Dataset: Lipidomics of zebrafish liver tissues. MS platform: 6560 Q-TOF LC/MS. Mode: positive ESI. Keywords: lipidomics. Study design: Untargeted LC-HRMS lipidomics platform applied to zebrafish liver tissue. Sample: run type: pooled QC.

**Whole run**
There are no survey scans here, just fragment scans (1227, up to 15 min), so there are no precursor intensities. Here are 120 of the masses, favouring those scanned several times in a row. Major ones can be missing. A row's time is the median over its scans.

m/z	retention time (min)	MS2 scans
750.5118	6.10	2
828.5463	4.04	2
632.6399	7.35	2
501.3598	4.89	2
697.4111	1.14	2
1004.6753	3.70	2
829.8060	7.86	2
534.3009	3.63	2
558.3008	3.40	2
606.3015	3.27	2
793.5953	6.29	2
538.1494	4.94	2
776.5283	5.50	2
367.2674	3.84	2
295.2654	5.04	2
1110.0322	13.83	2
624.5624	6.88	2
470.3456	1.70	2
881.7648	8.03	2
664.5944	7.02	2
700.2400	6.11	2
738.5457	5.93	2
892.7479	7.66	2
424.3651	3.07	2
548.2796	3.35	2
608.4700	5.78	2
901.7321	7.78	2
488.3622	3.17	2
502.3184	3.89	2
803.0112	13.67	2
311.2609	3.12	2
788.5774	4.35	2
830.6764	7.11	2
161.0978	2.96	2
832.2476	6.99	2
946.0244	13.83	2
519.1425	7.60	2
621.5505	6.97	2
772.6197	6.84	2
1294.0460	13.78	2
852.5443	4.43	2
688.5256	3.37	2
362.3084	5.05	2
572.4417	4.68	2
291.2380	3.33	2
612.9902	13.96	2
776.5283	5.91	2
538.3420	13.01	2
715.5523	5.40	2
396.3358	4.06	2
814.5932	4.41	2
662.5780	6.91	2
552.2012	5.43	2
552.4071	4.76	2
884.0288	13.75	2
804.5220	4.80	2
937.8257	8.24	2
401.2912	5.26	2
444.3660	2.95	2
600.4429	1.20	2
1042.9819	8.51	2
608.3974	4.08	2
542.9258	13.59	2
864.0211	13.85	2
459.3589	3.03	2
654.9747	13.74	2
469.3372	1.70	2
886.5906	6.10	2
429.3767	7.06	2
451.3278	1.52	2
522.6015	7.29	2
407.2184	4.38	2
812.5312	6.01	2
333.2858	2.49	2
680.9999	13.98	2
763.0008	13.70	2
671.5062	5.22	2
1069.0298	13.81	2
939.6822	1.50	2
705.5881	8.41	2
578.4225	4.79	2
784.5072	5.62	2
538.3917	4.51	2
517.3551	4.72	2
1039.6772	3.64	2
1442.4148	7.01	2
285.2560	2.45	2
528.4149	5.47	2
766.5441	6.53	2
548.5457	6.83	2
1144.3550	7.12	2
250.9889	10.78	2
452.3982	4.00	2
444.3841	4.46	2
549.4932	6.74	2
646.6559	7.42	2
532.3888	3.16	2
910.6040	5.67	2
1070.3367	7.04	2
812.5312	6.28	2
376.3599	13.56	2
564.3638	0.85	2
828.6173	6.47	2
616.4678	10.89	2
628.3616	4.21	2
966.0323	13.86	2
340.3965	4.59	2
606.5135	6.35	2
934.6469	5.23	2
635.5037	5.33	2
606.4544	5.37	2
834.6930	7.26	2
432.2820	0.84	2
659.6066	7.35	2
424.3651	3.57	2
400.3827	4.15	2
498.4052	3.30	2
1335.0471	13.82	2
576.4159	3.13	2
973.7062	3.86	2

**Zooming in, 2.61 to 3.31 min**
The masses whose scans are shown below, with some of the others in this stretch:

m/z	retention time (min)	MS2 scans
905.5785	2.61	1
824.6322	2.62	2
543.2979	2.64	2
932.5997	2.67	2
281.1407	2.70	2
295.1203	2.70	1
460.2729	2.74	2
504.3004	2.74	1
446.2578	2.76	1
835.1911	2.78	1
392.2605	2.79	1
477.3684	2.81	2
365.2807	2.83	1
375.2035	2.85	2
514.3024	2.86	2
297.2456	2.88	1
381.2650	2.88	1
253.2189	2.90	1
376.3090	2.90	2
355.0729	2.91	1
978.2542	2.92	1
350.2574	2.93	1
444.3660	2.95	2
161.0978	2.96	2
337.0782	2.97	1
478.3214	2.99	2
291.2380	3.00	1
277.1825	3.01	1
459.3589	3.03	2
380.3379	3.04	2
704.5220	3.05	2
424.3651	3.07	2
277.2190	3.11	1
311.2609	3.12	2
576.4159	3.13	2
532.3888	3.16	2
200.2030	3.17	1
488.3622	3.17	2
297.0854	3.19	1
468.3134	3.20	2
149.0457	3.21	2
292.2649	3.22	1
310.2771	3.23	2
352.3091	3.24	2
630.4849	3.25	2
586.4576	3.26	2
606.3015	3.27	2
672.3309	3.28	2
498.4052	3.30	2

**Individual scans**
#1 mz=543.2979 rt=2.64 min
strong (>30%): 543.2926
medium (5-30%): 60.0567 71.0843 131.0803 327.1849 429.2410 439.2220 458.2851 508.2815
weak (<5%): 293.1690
Best ion formula, uncertain: C29H44NaO8+. Another ion of the same compound would help confirm this.

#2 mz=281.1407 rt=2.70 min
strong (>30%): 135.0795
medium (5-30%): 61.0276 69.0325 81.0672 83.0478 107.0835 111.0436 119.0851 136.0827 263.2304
Composition C15H21O5+; not identified further. Estimated probability 1.00.
Peaks:
- 61.0276 = C2H5O2+
- 69.0325 = C4H5O+
- 111.0436 = C6H7O2+
- 119.0851 = C9H11+
- 135.0795 = C9H11O+
Possible structures for C15H22O6 [M+H-H2O]+ (probability):
- 0.18 Cc1ccc(C2OC(CO)C(O)C(C(O)CO)O2)cc1C
- 0.08 Cc1ccc(C2OCC(O)C(C(O)C(O)CO)O2)cc1C
- 0.74 not listed

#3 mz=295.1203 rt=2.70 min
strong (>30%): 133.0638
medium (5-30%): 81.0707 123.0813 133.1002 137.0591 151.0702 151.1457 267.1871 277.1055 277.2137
Best ion formula, uncertain: C15H19O6+. Estimated probability 0.81.
Peaks:
- 81.0707 = C6H9+
- 123.0813 = C8H11O+
- 133.0638 = C9H9O+
- 133.1002 = C10H13+
- 137.0591 = C8H9O2+
- 277.1055 = C15H17O5+ (loss of H2O)

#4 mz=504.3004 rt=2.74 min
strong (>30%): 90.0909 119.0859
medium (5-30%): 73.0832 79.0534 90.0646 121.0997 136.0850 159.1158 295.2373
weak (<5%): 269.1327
By mass alone: 119.0859 C9H11+, 90.0909 C4H12NO+, 79.0534 C6H7+. No confident formula. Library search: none.

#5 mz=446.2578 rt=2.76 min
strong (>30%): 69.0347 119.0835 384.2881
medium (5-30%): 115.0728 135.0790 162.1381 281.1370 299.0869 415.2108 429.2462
Composition C25H36NO6+; not identified further. A better scan would help confirm this. Much of the strong signal is not assigned to this ion.

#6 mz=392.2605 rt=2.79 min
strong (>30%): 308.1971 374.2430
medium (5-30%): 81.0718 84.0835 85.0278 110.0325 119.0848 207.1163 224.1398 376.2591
Best ion formula, uncertain: C21H34N3O4+. A better scan would help confirm this. Estimated probability 0.55.
Peaks:
- 85.0278 = C4H5O2+
- 119.0848 = C9H11+
- 207.1163 = C16H15+
- 224.1398 = C11H18N3O2+
- 308.1971 = C16H26N3O3+ (loss of C5H8O)
- 374.2430 = C21H32N3O3+ (loss of H2O)

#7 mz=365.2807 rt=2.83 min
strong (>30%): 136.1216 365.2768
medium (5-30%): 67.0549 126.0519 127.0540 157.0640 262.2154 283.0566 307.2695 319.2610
[M+Na]+ of C19H38N2O3: Lauramidopropyl betaine, CCCCCCCCCCCC(=O)NCCC[N+](C)(C)CC(=O)[O-], or an isomer much like it. Estimated probability 0.93. Likely class: Carboxylic acids and derivatives.
Peaks:
- 67.0549 = C5H7+
- 126.0519 = C4H9NNaO2+
- 127.0540 = C10H7+
- 365.2768 = C19H38N2NaO3+ (precursor)

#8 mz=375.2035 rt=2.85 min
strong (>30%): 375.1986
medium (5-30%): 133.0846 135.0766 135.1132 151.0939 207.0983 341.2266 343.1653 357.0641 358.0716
Best ion formula, uncertain: C22H31O3S+. A better scan would help confirm this.

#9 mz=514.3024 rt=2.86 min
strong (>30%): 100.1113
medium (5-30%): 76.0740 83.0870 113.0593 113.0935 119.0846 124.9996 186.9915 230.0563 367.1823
By mass alone: 100.1113 C6H14N+. No confident formula. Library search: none.

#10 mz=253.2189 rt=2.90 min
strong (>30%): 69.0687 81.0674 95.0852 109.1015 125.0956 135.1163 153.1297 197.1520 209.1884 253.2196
No confident formula. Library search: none.

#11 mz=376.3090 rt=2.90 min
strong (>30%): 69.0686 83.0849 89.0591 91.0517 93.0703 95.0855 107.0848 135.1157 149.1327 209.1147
Composition C20H42NO5+; not identified further. Estimated probability 0.99.
Peaks:
- 83.0849 = C6H11+
- 93.0703 = C7H9+
- 95.0855 = C7H11+
- 107.0848 = C8H11+
- 135.1157 = C10H15+
- 149.1327 = C11H17+

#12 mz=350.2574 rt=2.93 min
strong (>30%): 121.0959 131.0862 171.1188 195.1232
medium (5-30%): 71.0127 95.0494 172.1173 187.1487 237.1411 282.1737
By mass alone: 131.0862 C10H11+, 121.0959 C4H13N2O2+, 95.0494 C6H7O+, 71.0127 C3H3O2+. No confident formula. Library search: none.

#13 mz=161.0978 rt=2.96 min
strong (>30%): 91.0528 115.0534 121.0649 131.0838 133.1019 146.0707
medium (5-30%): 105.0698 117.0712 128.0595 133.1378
Composition C11H13O+; not identified further. A better scan would help confirm this. Estimated probability 0.98.
Peaks:
- 105.0698 = C8H9+ (loss of C3H4O)
- 115.0534 = C9H7+ (loss of C2H6O)
- 121.0649 = C8H9O+ (loss of C3H4)
- 133.1019 = C10H13+ (loss of CO)
Possible structures for C11H14O2 [M+H-H2O]+ (probability):
- 0.15 4-tert-Butylbenzoic acid, CC(C)(C)c1ccc(C(=O)O)cc1
- 0.85 not listed

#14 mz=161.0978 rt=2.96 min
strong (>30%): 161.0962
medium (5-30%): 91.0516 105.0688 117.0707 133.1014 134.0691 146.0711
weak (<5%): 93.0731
Composition C11H13O+; not identified further. Estimated probability 1.00.
Peaks:
- 105.0688 = C8H9+ (loss of C3H4O)
- 117.0707 = C9H9+ (loss of C2H4O)
- 133.1014 = C10H13+ (loss of CO)
- 161.0962 = C11H13O+ (precursor)
Possible structures for C11H14O2 [M+H-H2O]+ (probability):
- 0.16 4-tert-Butylbenzoic acid, CC(C)(C)c1ccc(C(=O)O)cc1
- 0.84 not listed

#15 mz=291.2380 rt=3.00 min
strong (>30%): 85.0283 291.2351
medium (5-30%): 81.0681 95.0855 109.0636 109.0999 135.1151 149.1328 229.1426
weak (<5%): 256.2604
By mass alone: 85.0283 C4H5O2+. No confident formula. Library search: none.

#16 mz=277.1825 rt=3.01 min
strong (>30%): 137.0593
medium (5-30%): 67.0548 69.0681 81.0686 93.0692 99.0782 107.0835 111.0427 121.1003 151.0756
Best ion formula, uncertain: C17H25O3+. This spectrum alone may not be enough to confirm it. Estimated probability 0.80.
Peaks:
- 67.0548 = C5H7+
- 93.0692 = C7H9+
- 121.1003 = C9H13+
- 137.0593 = C8H9O2+
- 151.0756 = C9H11O2+
Possible structures for C17H24O3 [M+H]+ (probability):
- 0.43 13-Keto-8(14)-Podocarpen-18-oic acid, CC1(C(=O)O)CCCC2(C)C3CCC(=O)C=C3CCC12
- 0.57 not listed

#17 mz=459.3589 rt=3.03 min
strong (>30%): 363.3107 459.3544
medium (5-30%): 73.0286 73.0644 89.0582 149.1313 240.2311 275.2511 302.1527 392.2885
By mass alone: 73.0286 C3H5O2+. No confident formula. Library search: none.

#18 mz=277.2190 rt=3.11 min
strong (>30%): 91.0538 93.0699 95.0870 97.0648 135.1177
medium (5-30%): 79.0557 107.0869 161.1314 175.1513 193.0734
Best ion formula, uncertain: C18H29O2+. Possibly formed in the source. Estimated probability 0.89.
Peaks:
- 91.0538 = C7H7+
- 93.0699 = C7H9+
- 97.0648 = C6H9O+
- 135.1177 = C10H15+
- 161.1314 = C12H17+

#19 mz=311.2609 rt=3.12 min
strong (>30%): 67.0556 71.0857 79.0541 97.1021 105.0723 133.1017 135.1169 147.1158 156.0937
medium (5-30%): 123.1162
Composition C19H35O3+; not identified further. Estimated probability 0.99.
Peaks:
- 71.0857 = C5H11+
- 79.0541 = C6H7+
- 97.1021 = C7H13+
- 123.1162 = C9H15+
- 133.1017 = C10H13+
- 135.1169 = C10H15+
- 147.1158 = C11H15+

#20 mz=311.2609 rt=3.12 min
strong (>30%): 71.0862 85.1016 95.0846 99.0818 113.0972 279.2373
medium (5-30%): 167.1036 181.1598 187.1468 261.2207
Composition C19H35O3+; not identified further. Estimated probability 0.96.
Peaks:
- 71.0862 = C5H11+
- 85.1016 = C6H13+
- 95.0846 = C7H11+
- 261.2207 = C18H29O+

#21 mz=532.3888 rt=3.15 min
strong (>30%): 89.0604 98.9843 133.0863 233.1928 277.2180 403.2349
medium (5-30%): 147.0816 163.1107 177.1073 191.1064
[M+NH4]+ of C28H50O8, probably CC(C)(C)CC(C)(C)c1ccc(OCCOCCOCCOCCOCCOCCOCCO)cc1. Estimated probability 0.74. Likely class: Benzene and substituted derivatives.
Peaks:
- 163.1107 = C11H15O+
- 191.1064 = C12H15O2+
- 403.2349 = C20H35O8+
Possible structures for C28H50O8 [M+NH4]+ (probability):
- 0.74 CC(C)(C)CC(C)(C)c1ccc(OCCOCCOCCOCCOCCOCCOCCO)cc1
- 0.26 not listed

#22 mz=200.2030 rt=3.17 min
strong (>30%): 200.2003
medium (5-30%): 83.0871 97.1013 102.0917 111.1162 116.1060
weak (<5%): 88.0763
Ion C12H26NO+, likely [M+H]+ of C12H25NO; structure open. Estimated probability 0.99.
Peaks:
- 88.0763 = C4H10NO+
- 97.1013 = C7H13+
- 102.0917 = C5H12NO+ (loss of C7H14)
- 111.1162 = C8H15+ (loss of C4H11NO)
- 116.1060 = C6H14NO+ (loss of C6H12)
- 200.2003 = C12H26NO+ (precursor)
Possible structures for C12H25NO [M+H]+ (probability):
- 0.48 Dodecanamide, CCCCCCCCCCCC(N)=O
- 0.52 not listed

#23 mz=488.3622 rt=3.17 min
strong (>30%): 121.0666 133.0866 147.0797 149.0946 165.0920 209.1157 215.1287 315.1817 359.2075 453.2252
Best ion formula, uncertain: C26H50NO7+.

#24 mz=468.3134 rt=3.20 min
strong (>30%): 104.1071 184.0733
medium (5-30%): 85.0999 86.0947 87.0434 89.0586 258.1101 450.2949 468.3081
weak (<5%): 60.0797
LPC 14:0, C22H46NO7P, [M+H]+; lysophosphatidylcholine by its class-specific fragments. The spectrum gives chain length, not branching or attachment site.
Peaks:
- 60.0797 = C3H10N+
- 87.0434 = C4H7O2+
- 89.0586 = C4H9O2+
- 104.1071 = C5H14NO+
- 184.0733 = C5H15NO4P+
- 258.1101 = C8H21NO6P+
- 450.2949 = C22H45NO6P+ (loss of H2O)
- 468.3081 = C22H47NO7P+ (precursor)

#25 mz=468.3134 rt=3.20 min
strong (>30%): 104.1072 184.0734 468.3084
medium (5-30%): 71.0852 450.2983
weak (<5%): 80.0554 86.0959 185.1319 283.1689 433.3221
[M+H]+ of LPC 14:0, C22H46NO7P (rule-based lipid annotation). Branching and the place of the chain on the backbone are not determined.
Peaks:
- 71.0852 = C5H11+
- 86.0959 = C5H12N+
- 104.1072 = C5H14NO+
- 184.0734 = C5H15NO4P+
- 185.1319 = C14H17+
- 450.2983 = C22H45NO6P+ (loss of H2O)
- 468.3084 = C22H47NO7P+ (precursor)

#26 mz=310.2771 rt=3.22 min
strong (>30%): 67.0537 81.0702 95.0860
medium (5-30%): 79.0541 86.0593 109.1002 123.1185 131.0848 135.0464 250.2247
Composition C19H36NO2+; not identified further. Estimated probability 0.97.
Peaks:
- 67.0537 = C5H7+
- 79.0541 = C6H7+
- 81.0702 = C6H9+
- 86.0593 = C4H8NO+
- 95.0860 = C7H11+
- 109.1002 = C8H13+
- 131.0848 = C10H11+

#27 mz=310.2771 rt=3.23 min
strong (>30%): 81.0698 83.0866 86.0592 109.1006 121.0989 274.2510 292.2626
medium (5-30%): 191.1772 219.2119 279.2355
Composition C19H36NO2+; not identified further. Estimated probability 1.00.
Peaks:
- 81.0698 = C6H9+
- 86.0592 = C4H8NO+
- 109.1006 = C8H13+
- 219.2119 = C16H27+ (loss of C3H9NO2)
- 274.2510 = C19H32N+ (loss of 2 H2O)
- 292.2626 = C19H34NO+ (loss of H2O)

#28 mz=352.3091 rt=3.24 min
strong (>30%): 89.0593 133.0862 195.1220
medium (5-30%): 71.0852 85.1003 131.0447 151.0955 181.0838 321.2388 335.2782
Ion C18H42NO5+, likely [M+NH4]+ of C18H38O5; structure open. Estimated probability 0.94. Likely class: Organooxygen compounds.
Peaks:
- 71.0852 = C5H11+
- 85.1003 = C6H13+
- 151.0955 = C6H15O4+
- 195.1220 = C8H19O5+
- 335.2782 = C18H39O5+ (loss of NH3)
Possible structures for C18H38O5 [M+NH4]+ (probability):
- 0.19 2-[2-[2-(2-decoxyethoxy)ethoxy]ethoxy]ethanol, CCCCCCCCCCOCCOCCOCCOCCO
- 0.05 2-[2-[2-[2-(8-methylnonoxy)ethoxy]ethoxy]ethoxy]ethanol, CC(C)CCCCCCCOCCOCCOCCOCCO
- 0.76 not listed

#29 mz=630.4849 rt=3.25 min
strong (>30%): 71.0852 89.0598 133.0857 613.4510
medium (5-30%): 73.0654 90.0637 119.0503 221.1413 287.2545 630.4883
Composition C31H68NO11+; not identified further. Estimated probability 0.97. Likely class: Organooxygen compounds.
Peaks:
- 71.0852 = C5H11+
- 73.0654 = C4H9O+
- 89.0598 = C4H9O2+
- 133.0857 = C6H13O3+
- 221.1413 = C13H19NO2+•
- 613.4510 = C31H65O11+ (loss of NH3)

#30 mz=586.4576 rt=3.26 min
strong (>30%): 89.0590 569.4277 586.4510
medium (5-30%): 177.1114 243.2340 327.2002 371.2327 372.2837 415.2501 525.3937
Best ion formula, uncertain: C29H64NO10+. Estimated probability 0.60.
Peaks:
- 89.0590 = C4H9O2+
- 177.1114 = C8H17O4+
- 327.2002 = C14H31O8+
- 569.4277 = C29H61O10+ (loss of NH3)
- 586.4510 = C29H64NO10+ (precursor)

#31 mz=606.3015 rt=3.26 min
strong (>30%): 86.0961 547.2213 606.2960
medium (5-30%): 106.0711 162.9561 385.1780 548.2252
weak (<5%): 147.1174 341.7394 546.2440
Tentatively the lipid LPC 22:6 (C30H50NO7P, [M+K]+). Another ion of the same compound would help confirm this. Estimated probability 0.62.
Peaks:
- 86.0961 = C5H12N+
- 162.9561 = C2H5KO4P+
- 547.2213 = C27H41KO7P+ (loss of C3H9N)
- 606.2960 = C30H50KNO7P+ (precursor)

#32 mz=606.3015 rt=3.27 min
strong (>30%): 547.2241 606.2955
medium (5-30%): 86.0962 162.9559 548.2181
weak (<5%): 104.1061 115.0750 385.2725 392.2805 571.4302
Tentatively the lipid LPC 22:6 (C30H50NO7P, [M+K]+). Another ion of the same compound would help confirm this. Estimated probability 0.59.
Peaks:
- 86.0962 = C5H12N+
- 104.1061 = C5H14NO+
- 115.0750 = C6H11O2+
- 162.9559 = C2H5KO4P+
- 392.2805 = C23H38NO4+
- 547.2241 = C27H41KO7P+ (loss of C3H9N)
- 548.2181 = C26H40KNO7P+ (loss of C4H10)
- 606.2955 = C30H50KNO7P+ (precursor)

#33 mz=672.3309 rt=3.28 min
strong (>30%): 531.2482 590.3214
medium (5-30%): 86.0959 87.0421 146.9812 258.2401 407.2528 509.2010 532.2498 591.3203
By mass alone: 86.0959 C5H12N+. No confident formula. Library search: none.

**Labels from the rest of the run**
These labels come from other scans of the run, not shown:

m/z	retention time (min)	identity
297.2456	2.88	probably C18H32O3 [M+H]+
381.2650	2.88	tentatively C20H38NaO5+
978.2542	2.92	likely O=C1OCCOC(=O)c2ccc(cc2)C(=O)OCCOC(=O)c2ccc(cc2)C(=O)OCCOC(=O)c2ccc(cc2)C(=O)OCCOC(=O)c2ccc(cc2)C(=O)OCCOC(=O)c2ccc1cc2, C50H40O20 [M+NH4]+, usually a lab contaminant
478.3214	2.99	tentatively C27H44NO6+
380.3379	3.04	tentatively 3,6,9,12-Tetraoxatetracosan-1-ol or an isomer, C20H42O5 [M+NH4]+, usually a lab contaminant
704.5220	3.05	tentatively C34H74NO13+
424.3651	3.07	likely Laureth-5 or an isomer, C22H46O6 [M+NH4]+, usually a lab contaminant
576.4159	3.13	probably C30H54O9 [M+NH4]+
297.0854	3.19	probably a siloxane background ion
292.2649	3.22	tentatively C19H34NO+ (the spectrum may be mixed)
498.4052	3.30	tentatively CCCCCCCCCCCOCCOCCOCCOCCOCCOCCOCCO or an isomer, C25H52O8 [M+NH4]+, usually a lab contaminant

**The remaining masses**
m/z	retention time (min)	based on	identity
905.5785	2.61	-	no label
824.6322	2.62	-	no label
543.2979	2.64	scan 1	tentatively C29H44NaO8+
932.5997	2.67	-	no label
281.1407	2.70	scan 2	C15H21O5+
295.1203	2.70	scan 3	tentatively C15H19O6+
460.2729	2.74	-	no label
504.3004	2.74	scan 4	no label
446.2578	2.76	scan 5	probably C25H36NO6+ (the spectrum may be mixed)
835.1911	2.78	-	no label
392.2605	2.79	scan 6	tentatively C21H34N3O4+
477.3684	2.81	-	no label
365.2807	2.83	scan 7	Lauramidopropyl betaine or an isomer, C19H38N2O3 [M+Na]+, usually a lab contaminant
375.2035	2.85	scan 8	tentatively C22H31O3S+
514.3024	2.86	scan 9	no label
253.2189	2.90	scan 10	no label
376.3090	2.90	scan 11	C20H42NO5+
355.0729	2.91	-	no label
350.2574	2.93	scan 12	no label
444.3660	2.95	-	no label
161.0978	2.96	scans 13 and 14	probably C11H13O+
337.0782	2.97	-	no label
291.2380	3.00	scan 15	no label
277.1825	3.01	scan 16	tentatively C17H25O3+
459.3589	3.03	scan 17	no label
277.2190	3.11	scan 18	tentatively C18H29O2+
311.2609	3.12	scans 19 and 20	C19H35O3+
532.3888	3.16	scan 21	likely CC(C)(C)CC(C)(C)c1ccc(OCCOCCOCCOCCOCCOCCOCCO)cc1, C28H50O8 [M+NH4]+, usually a lab contaminant
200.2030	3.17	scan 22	probably C12H25NO [M+H]+
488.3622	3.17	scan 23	tentatively C26H50NO7+
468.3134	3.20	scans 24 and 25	LPC 14:0, C22H46NO7P [M+H]+
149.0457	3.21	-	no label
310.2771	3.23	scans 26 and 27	C19H36NO2+
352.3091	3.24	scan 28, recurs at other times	probably C18H38O5 [M+NH4]+ (perhaps background, or a peak's tail)
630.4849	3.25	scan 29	C31H68NO11+
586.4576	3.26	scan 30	tentatively C29H64NO10+
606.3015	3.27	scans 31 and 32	tentatively LPC 22:6, C30H50NO7P [M+K]+
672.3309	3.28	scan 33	no label